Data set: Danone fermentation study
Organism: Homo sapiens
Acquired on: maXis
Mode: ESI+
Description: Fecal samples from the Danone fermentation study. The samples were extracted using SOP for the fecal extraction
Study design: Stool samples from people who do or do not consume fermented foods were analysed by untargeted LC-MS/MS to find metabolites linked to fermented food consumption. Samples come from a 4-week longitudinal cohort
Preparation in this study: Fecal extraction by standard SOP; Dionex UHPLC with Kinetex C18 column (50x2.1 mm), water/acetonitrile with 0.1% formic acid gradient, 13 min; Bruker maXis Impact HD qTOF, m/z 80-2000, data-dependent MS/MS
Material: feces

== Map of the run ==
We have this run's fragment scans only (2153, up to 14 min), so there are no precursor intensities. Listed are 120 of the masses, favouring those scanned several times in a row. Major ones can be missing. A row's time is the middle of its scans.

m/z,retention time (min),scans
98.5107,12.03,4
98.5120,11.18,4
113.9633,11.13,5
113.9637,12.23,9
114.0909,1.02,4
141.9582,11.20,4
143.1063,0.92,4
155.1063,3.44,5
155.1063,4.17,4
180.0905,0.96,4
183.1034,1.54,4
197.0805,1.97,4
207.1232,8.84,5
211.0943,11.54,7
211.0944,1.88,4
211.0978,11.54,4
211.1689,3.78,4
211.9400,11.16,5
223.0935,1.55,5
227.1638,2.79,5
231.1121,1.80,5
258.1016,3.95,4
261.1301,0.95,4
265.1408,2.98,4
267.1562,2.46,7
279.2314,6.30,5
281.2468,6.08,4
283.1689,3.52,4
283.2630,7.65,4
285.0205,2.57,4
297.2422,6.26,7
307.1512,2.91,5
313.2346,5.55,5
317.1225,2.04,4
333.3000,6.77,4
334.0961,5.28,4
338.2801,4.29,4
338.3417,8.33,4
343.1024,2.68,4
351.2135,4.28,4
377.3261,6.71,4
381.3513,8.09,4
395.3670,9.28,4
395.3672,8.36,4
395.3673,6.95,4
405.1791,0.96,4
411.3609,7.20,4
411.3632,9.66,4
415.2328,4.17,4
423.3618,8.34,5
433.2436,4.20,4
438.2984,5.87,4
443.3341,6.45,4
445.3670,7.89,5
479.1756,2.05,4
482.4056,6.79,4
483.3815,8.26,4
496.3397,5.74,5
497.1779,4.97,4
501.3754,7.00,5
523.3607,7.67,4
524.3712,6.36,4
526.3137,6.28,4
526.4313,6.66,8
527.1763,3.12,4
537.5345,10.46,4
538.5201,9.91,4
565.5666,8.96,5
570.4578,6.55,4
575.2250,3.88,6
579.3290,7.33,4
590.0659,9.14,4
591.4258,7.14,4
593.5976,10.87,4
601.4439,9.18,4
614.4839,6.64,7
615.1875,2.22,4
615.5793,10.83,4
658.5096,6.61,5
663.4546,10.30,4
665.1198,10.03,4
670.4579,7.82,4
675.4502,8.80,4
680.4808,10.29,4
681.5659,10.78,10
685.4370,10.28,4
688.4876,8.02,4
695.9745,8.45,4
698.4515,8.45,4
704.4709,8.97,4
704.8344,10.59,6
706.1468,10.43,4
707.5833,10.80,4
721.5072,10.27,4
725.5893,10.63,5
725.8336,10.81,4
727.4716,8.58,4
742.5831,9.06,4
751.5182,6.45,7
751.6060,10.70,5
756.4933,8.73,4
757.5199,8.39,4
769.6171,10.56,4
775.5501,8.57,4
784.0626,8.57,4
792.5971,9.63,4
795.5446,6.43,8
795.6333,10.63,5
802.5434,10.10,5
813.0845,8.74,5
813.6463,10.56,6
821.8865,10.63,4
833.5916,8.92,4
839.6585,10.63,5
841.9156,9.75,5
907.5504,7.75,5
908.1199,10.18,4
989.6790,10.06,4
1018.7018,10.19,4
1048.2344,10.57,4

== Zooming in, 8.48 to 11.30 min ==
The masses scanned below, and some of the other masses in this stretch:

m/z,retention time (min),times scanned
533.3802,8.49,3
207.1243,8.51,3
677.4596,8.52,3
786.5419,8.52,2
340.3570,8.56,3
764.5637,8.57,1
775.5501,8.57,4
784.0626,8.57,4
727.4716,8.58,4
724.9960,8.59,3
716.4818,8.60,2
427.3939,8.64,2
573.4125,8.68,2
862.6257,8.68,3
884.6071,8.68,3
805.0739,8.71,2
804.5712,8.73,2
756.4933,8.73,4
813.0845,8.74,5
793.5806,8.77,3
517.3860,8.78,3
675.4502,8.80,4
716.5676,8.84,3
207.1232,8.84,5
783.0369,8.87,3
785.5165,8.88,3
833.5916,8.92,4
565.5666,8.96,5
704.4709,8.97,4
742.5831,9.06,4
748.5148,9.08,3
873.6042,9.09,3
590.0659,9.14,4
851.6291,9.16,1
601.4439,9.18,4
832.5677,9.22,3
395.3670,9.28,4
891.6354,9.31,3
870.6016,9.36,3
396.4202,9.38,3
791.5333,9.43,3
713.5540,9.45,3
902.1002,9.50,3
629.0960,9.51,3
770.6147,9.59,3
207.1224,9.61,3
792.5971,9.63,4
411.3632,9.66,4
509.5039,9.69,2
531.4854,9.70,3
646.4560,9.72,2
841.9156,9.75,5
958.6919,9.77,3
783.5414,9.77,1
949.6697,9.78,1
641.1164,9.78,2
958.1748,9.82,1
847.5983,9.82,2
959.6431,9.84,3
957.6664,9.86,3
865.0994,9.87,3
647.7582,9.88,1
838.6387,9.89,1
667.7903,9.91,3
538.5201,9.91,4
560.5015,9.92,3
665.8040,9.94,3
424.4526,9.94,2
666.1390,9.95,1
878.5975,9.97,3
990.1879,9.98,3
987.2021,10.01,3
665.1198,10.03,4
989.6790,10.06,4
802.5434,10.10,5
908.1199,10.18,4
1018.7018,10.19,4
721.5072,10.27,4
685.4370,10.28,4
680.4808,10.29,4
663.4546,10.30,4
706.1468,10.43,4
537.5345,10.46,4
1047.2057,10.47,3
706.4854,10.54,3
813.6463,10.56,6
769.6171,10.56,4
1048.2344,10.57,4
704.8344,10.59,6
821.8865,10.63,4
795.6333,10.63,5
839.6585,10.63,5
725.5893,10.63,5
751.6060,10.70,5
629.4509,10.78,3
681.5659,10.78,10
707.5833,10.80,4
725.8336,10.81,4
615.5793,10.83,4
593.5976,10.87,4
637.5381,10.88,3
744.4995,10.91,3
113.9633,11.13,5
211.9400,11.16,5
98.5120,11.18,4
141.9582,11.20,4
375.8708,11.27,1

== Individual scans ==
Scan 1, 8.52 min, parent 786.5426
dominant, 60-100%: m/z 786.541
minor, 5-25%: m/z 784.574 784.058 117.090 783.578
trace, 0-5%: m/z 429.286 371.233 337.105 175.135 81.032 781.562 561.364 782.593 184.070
Tentative composition C46H77NO7P+. A better scan would help confirm this.

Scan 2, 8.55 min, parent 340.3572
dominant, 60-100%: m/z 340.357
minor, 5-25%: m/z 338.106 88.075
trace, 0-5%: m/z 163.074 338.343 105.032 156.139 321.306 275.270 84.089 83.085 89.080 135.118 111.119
Tentative composition C22H46NO+.

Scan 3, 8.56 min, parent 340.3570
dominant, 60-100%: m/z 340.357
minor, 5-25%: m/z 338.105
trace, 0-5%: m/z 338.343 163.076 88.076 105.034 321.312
Tentative composition C22H46NO+.

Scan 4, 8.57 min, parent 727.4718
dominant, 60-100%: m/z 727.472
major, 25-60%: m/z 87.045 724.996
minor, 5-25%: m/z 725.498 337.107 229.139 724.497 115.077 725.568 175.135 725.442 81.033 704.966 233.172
Fragments with one fitting formula: 87.045 C4H7O2+.

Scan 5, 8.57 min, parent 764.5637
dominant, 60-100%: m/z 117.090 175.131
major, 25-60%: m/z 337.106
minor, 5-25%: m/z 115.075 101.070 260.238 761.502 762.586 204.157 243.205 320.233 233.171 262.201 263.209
Tentative composition C44H79NO7P+. A better scan would help confirm this.

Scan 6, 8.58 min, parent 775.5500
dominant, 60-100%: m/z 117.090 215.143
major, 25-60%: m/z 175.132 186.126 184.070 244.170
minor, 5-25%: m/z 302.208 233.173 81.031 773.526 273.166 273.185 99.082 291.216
No annotation.

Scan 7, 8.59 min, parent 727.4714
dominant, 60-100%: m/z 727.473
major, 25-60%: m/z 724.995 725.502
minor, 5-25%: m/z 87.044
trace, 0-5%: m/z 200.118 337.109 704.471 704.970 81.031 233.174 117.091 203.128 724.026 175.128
Fragments with one fitting formula: 117.091 C6H13O2+, 87.044 C4H7O2+.

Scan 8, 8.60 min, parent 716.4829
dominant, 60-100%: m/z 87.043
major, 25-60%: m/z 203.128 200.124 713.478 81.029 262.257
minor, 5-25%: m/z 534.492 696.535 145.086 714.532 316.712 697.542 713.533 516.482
Fragments with one fitting formula: 145.086 C7H13O3+, 87.043 C4H7O2+.

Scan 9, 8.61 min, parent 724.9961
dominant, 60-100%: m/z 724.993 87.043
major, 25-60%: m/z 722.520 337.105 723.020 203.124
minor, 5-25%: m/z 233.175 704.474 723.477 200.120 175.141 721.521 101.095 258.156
Fragments with one fitting formula: 87.043 C4H7O2+.

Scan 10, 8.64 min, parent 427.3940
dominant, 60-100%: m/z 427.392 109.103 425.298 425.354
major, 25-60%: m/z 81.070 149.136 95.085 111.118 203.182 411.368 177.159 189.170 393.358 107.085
Tentative composition C30H51O+.

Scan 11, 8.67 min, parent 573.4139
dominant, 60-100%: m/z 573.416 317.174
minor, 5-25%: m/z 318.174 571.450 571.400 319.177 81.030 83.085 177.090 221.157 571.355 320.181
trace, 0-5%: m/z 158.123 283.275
Tentative composition C35H57O6+.
Peaks:
- 83.085: C6H11+
- 177.090: C11H13O2+
- 317.174: C19H25O4+
- 573.416: C35H57O6+ (precursor)

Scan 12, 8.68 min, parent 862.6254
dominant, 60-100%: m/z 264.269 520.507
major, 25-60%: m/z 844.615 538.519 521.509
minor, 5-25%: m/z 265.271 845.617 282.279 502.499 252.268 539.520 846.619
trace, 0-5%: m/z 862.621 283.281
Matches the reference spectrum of Hex2Cer 18:1;O2/16:0: C46H87NO13, ion [M+H]+.
Peaks:
- 252.268: C17H34N+
- 264.269: C18H34N+
- 282.279: C18H36NO+
- 502.499: C34H64NO+
- 520.507: C34H66NO2+
- 538.519: C34H68NO3+
- 844.615: C46H86NO12+
- 845.617: C46H87NO12+•
- 862.621: C46H88NO13+ (precursor)

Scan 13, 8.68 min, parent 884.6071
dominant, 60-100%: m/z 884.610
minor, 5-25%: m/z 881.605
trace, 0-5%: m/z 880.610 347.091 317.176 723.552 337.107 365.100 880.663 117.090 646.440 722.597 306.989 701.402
Comes out with scan 12, and together they fit one molecule, C46H87NO13, as [M+H]+ there and [M+Na]+ here. The ion is then C46H87NNaO13+.

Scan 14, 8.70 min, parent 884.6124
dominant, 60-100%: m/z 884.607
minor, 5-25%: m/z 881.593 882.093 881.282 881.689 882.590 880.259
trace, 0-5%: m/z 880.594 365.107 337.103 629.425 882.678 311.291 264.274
Appears at about the same time as scan 12, and together they fit one molecule, C46H87NO13, as [M+H]+ there and [M+Na]+ here. The ion is then C46H87NNaO13+.

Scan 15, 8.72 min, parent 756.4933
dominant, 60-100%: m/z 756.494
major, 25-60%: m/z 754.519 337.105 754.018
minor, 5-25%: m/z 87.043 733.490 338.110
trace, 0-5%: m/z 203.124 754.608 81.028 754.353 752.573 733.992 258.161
Fragments with one fitting formula: 87.043 C4H7O2+.

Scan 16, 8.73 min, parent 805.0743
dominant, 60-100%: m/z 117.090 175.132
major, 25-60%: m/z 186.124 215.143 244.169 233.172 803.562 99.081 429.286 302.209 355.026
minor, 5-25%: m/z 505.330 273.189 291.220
Fragments with one fitting formula: 99.081 C6H11O+.

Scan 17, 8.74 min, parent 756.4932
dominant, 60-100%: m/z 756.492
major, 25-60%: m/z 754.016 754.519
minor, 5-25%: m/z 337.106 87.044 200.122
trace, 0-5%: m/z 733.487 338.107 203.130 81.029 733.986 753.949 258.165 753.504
Tentative composition C40H70NO12+. A better scan would help confirm this.

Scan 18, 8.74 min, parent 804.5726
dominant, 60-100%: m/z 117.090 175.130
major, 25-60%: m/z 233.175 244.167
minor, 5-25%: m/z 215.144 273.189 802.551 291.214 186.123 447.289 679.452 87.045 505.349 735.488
No annotation.

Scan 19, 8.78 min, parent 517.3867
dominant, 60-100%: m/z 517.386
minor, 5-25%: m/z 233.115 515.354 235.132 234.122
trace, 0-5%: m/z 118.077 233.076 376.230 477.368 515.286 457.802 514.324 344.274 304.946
Ion C30H54NaO5+, likely [M+Na]+ of C30H54O5; structure open. A better scan would help confirm this.
Peaks:
- 235.132: C14H19O3+
- 517.386: C30H54NaO5+ (precursor)

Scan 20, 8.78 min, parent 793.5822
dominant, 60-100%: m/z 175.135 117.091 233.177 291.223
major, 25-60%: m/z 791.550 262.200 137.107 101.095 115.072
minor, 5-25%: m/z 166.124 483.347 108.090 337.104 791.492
Fragments with one fitting formula: 137.107 C8H13N2+, 117.091 C6H13O2+.

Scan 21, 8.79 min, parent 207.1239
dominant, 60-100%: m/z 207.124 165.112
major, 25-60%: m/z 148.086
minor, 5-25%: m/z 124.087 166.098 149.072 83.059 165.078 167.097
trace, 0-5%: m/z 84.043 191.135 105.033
Tentative composition C10H15N4O+. A better scan would help confirm this.

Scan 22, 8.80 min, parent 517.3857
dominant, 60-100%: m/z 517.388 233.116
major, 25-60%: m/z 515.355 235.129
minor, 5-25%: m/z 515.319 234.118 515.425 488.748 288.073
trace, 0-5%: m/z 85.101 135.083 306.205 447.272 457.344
Ion C30H54NaO5+, likely [M+Na]+ of C30H54O5; structure open. A better scan would help confirm this.
Peaks:
- 85.101: C6H13+
- 233.116: C14H17O3+
- 235.129: C12H20NaO3+
- 517.388: C30H54NaO5+ (precursor)

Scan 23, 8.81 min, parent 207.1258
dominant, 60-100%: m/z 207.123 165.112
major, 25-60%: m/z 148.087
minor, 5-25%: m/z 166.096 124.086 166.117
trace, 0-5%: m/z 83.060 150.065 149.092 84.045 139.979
Fragments with one fitting formula: 83.060 C4H7N2+.

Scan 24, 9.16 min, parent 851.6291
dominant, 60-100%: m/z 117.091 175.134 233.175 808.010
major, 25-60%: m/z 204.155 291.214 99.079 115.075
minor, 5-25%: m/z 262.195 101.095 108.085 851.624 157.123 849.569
Fragments with one fitting formula: 117.091 C6H13O2+, 115.075 C6H11O2+.

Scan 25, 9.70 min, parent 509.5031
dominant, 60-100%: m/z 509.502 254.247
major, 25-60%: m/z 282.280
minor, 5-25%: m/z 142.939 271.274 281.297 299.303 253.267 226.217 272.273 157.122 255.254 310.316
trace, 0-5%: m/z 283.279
Tentatively N-[2-(tetradecanoylamino)ethyl]hexadecanamide, CCCCCCCCCCCCCCCC(=O)NCCNC(=O)CCCCCCCCCCCCC or a related isomer (C32H64N2O2, [M+H]+).
Peaks:
- 157.122: C9H17O2+
- 226.217: C14H28NO+
- 254.247: C16H32NO+
- 271.274: C16H35N2O+
- 282.280: C18H36NO+
- 509.502: C32H65N2O2+ (precursor)

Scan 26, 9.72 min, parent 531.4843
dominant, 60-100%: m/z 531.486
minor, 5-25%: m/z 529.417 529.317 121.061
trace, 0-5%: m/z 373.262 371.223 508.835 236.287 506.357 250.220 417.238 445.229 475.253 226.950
Comes out with scan 25, and together they fit one molecule, C32H64N2O2, as [M+H]+ there and [M+Na]+ here. That would make the ion C32H64N2NaO2+.

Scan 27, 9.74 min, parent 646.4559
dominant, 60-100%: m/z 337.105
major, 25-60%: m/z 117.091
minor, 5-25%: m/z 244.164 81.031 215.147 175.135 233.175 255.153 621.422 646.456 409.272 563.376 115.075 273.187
Fragments with one fitting formula: 117.091 C6H13O2+, 115.075 C6H11O2+.

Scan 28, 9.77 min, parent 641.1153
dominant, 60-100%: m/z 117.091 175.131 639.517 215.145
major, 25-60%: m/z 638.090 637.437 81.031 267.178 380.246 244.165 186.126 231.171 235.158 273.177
Tentative composition C30H25O16+. A better scan would help confirm this. Much of the strong signal is not assigned to this ion.

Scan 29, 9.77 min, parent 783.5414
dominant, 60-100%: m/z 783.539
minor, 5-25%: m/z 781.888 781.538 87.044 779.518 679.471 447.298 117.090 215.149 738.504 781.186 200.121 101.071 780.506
Fragments with one fitting formula: 101.071 C4H9N2O+, 87.044 C4H7O2+.

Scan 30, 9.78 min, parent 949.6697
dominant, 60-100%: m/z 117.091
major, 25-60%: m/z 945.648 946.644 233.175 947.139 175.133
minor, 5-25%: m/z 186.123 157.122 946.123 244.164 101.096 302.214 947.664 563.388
Fragments with one fitting formula: 157.122 C9H17O2+, 101.096 C6H13O+.

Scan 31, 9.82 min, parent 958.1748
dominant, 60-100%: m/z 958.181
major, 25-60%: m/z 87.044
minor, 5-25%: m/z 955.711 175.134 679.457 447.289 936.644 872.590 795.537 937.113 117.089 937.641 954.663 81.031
Fragments with one fitting formula: 87.044 C4H7O2+.

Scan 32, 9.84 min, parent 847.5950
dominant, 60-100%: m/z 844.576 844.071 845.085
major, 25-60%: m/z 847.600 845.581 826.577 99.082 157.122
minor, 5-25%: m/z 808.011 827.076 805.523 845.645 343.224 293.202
Fragments with one fitting formula: 157.122 C9H17O2+.

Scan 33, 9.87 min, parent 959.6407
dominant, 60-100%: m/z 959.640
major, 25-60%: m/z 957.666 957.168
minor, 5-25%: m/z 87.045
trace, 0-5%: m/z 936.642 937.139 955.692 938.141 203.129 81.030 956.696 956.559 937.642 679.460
Fragments with one fitting formula: 87.045 C4H7O2+.

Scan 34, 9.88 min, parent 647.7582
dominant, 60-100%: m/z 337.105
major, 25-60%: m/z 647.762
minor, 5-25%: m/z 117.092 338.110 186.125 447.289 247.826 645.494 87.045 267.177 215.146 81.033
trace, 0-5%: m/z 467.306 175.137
Fragments with one fitting formula: 87.045 C4H7O2+, 81.033 C5H5O+.

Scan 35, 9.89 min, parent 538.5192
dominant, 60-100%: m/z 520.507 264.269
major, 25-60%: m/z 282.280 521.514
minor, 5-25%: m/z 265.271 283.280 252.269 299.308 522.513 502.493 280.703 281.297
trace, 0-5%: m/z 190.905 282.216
The fragments point to ceramide: Cer 18:1;O2/16:0, C34H67NO3, [M+H]+. Double-bond positions are not determined.
Peaks:
- 252.269: C17H34N+
- 264.269: C18H34N+
- 282.280: C18H36NO+
- 520.507: C34H66NO2+

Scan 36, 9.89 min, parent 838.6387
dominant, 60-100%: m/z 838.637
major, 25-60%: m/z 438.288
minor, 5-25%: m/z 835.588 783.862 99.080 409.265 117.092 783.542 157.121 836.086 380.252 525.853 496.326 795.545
Tentative composition C46H89NNaO10+. Another ion of the same compound would help confirm this.

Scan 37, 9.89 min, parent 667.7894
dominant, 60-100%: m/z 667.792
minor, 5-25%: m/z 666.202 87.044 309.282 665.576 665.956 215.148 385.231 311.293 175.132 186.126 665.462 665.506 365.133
Reads as inorganic or metal-containing ion. A better scan would help confirm this.

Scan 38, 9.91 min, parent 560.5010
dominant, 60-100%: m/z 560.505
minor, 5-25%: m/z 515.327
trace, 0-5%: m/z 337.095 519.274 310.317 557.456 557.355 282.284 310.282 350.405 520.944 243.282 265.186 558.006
Appears at about the same time as scan 35, and together they fit one molecule, C34H67NO3, as [M+H]+ there and [M+Na]+ here. Without that clue: Tentative composition C36H66NO3+. A better scan would help confirm this.

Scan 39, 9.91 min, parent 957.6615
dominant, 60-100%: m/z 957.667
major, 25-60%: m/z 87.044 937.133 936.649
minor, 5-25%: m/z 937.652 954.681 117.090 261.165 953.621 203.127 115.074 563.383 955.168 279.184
Precursor loses HF to 937.652. Fragments with one fitting formula: 87.044 C4H7O2+.

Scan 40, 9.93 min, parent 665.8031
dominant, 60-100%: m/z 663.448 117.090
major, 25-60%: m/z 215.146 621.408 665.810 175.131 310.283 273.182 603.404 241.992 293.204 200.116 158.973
Reads as inorganic or metal-containing ion. A better scan would help confirm this.

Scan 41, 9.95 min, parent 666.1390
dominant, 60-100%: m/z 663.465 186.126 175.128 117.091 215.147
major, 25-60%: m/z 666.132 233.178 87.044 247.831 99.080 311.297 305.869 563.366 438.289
Reads as inorganic or metal-containing ion. A better scan would help confirm this.

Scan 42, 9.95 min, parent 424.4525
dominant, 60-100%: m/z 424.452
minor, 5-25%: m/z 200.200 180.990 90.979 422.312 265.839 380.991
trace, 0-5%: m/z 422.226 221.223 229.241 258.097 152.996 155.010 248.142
Tentative composition C28H58NO+. A better scan would help confirm this.

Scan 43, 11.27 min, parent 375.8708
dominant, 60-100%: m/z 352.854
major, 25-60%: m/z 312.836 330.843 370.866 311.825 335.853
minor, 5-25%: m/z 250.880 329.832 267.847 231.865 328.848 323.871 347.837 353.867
Reads as inorganic or metal-containing ion.

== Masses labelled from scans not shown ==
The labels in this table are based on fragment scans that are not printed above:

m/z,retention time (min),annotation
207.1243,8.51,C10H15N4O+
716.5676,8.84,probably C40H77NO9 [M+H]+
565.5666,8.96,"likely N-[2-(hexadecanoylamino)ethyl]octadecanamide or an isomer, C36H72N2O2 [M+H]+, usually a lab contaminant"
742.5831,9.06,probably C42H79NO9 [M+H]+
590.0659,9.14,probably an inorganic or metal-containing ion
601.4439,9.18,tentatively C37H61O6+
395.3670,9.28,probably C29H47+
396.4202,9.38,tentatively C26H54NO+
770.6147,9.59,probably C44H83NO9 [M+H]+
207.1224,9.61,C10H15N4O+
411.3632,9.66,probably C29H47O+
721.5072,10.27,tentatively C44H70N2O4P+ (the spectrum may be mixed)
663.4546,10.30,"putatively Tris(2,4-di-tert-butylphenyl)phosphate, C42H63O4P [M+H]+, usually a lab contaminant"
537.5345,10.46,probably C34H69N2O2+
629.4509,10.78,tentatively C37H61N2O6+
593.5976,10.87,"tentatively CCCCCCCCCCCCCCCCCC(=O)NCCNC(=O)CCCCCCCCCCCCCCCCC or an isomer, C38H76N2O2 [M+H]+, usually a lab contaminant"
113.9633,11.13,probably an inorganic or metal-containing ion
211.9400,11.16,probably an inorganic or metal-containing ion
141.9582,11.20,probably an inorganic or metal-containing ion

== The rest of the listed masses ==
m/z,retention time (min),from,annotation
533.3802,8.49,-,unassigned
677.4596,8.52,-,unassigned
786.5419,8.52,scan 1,tentatively C46H77NO7P+
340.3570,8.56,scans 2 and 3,tentatively C22H46NO+
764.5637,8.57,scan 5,tentatively C44H79NO7P+
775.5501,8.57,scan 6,unassigned
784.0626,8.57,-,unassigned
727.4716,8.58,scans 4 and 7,unassigned
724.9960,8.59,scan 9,unassigned
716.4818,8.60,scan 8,unassigned
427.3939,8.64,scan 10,tentatively C30H51O+
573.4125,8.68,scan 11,tentatively C35H57O6+
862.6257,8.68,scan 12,"putatively Hex2Cer 18:1;O2/16:0, C46H87NO13 [M+H]+"
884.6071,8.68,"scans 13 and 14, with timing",probably [M+Na]+ of the molecule that gives 862.6257 (putatively Hex2Cer 18:1;O2/16:0)
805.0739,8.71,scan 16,unassigned
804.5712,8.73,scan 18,unassigned
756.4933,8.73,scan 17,tentatively C40H70NO12+
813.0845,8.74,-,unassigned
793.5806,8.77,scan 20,unassigned
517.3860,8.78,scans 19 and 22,probably C30H54O5 [M+Na]+
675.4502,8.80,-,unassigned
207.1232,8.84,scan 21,tentatively C10H15N4O+
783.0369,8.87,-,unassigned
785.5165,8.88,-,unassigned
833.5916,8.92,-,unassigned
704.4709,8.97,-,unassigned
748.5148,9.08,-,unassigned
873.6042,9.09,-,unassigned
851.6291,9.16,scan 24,unassigned
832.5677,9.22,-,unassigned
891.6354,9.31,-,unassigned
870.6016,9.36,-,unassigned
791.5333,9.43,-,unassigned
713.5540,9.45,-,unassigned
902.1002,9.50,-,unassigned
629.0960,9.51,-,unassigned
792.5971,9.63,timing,probably [M+Na]+ of the molecule that gives 770.6147 (C44H83NO9)
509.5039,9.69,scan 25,"tentatively N-[2-(tetradecanoylamino)ethyl]hexadecanamide or an isomer, C32H64N2O2 [M+H]+, usually a lab contaminant"
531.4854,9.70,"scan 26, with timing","probably [M+Na]+ of the molecule that gives 509.5039 (C32H64N2O2), usually a lab contaminant"
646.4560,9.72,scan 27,unassigned
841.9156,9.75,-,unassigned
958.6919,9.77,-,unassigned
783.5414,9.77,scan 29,unassigned
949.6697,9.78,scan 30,unassigned
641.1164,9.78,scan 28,tentatively C30H25O16+ (the spectrum may be mixed)
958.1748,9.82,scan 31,unassigned
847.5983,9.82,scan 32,unassigned
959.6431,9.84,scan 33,unassigned
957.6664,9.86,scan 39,unassigned
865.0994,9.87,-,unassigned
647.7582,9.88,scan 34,unassigned
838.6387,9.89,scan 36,tentatively C46H89NNaO10+
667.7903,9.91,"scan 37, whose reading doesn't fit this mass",unassigned
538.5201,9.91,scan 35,"Cer 18:1;O2/16:0, C34H67NO3 [M+H]+"
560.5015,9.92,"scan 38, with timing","tentatively C36H66NO3+, though it may just be [M+Na]+ of the molecule that gives 538.5201 (Cer 18:1;O2/16:0)"
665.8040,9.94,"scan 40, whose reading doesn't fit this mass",unassigned
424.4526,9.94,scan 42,tentatively C28H58NO+
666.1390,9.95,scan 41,probably an inorganic or metal-containing ion
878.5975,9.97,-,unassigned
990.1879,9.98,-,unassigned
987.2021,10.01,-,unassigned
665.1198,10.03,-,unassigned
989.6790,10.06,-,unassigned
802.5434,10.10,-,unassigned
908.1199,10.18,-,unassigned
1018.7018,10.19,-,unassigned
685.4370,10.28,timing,"probably [M+Na]+ of the molecule that gives 663.4546 (putatively Tris(2,4-di-tert-butylphenyl)phosphate), usually a lab contaminant"
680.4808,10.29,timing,"probably [M+NH4]+ of the molecule that gives 663.4546 (putatively Tris(2,4-di-tert-butylphenyl)phosphate), usually a lab contaminant"
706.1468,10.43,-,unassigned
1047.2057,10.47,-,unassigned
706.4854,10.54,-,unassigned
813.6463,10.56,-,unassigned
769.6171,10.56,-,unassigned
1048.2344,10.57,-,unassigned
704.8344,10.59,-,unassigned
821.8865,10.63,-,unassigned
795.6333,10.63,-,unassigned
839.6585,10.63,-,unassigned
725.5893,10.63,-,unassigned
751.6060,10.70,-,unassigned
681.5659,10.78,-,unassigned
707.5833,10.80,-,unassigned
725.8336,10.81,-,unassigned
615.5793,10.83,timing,"probably [M+Na]+ of the molecule that gives 593.5976 (C38H76N2O2), usually a lab contaminant"
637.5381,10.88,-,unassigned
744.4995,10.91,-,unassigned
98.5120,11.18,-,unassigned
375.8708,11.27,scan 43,probably an inorganic or metal-containing ion

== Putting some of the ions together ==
- At 8.68 min, 2 masses probably come from one molecule, putatively Hex2Cer 18:1;O2/16:0 (C46H87NO13): 862.6257 [M+H]+ and 884.6071 [M+Na]+.
- At 9.59 min, 2 masses probably come from one molecule, C44H83NO9: 770.6147 [M+H]+ and 792.5971 [M+Na]+.
- At 9.69 min, 2 masses probably come from one molecule, tentatively N-[2-(tetradecanoylamino)ethyl]hexadecanamide or an isomer (C32H64N2O2), usually a lab contaminant: 509.5039 [M+H]+ and 531.4854 [M+Na]+.
- At 10.30 min, 3 masses probably come from one molecule, putatively Tris(2,4-di-tert-butylphenyl)phosphate (C42H63O4P), usually a lab contaminant: 663.4546 [M+H]+, 685.4370 [M+Na]+ and 680.4808 [M+NH4]+.
- At 10.87 min, 2 masses probably come from one molecule, tentatively CCCCCCCCCCCCCCCCCC(=O)NCCNC(=O)CCCCCCCCCCCCCCCCC or an isomer (C38H76N2O2), usually a lab contaminant: 593.5976 [M+H]+ and 615.5793 [M+Na]+.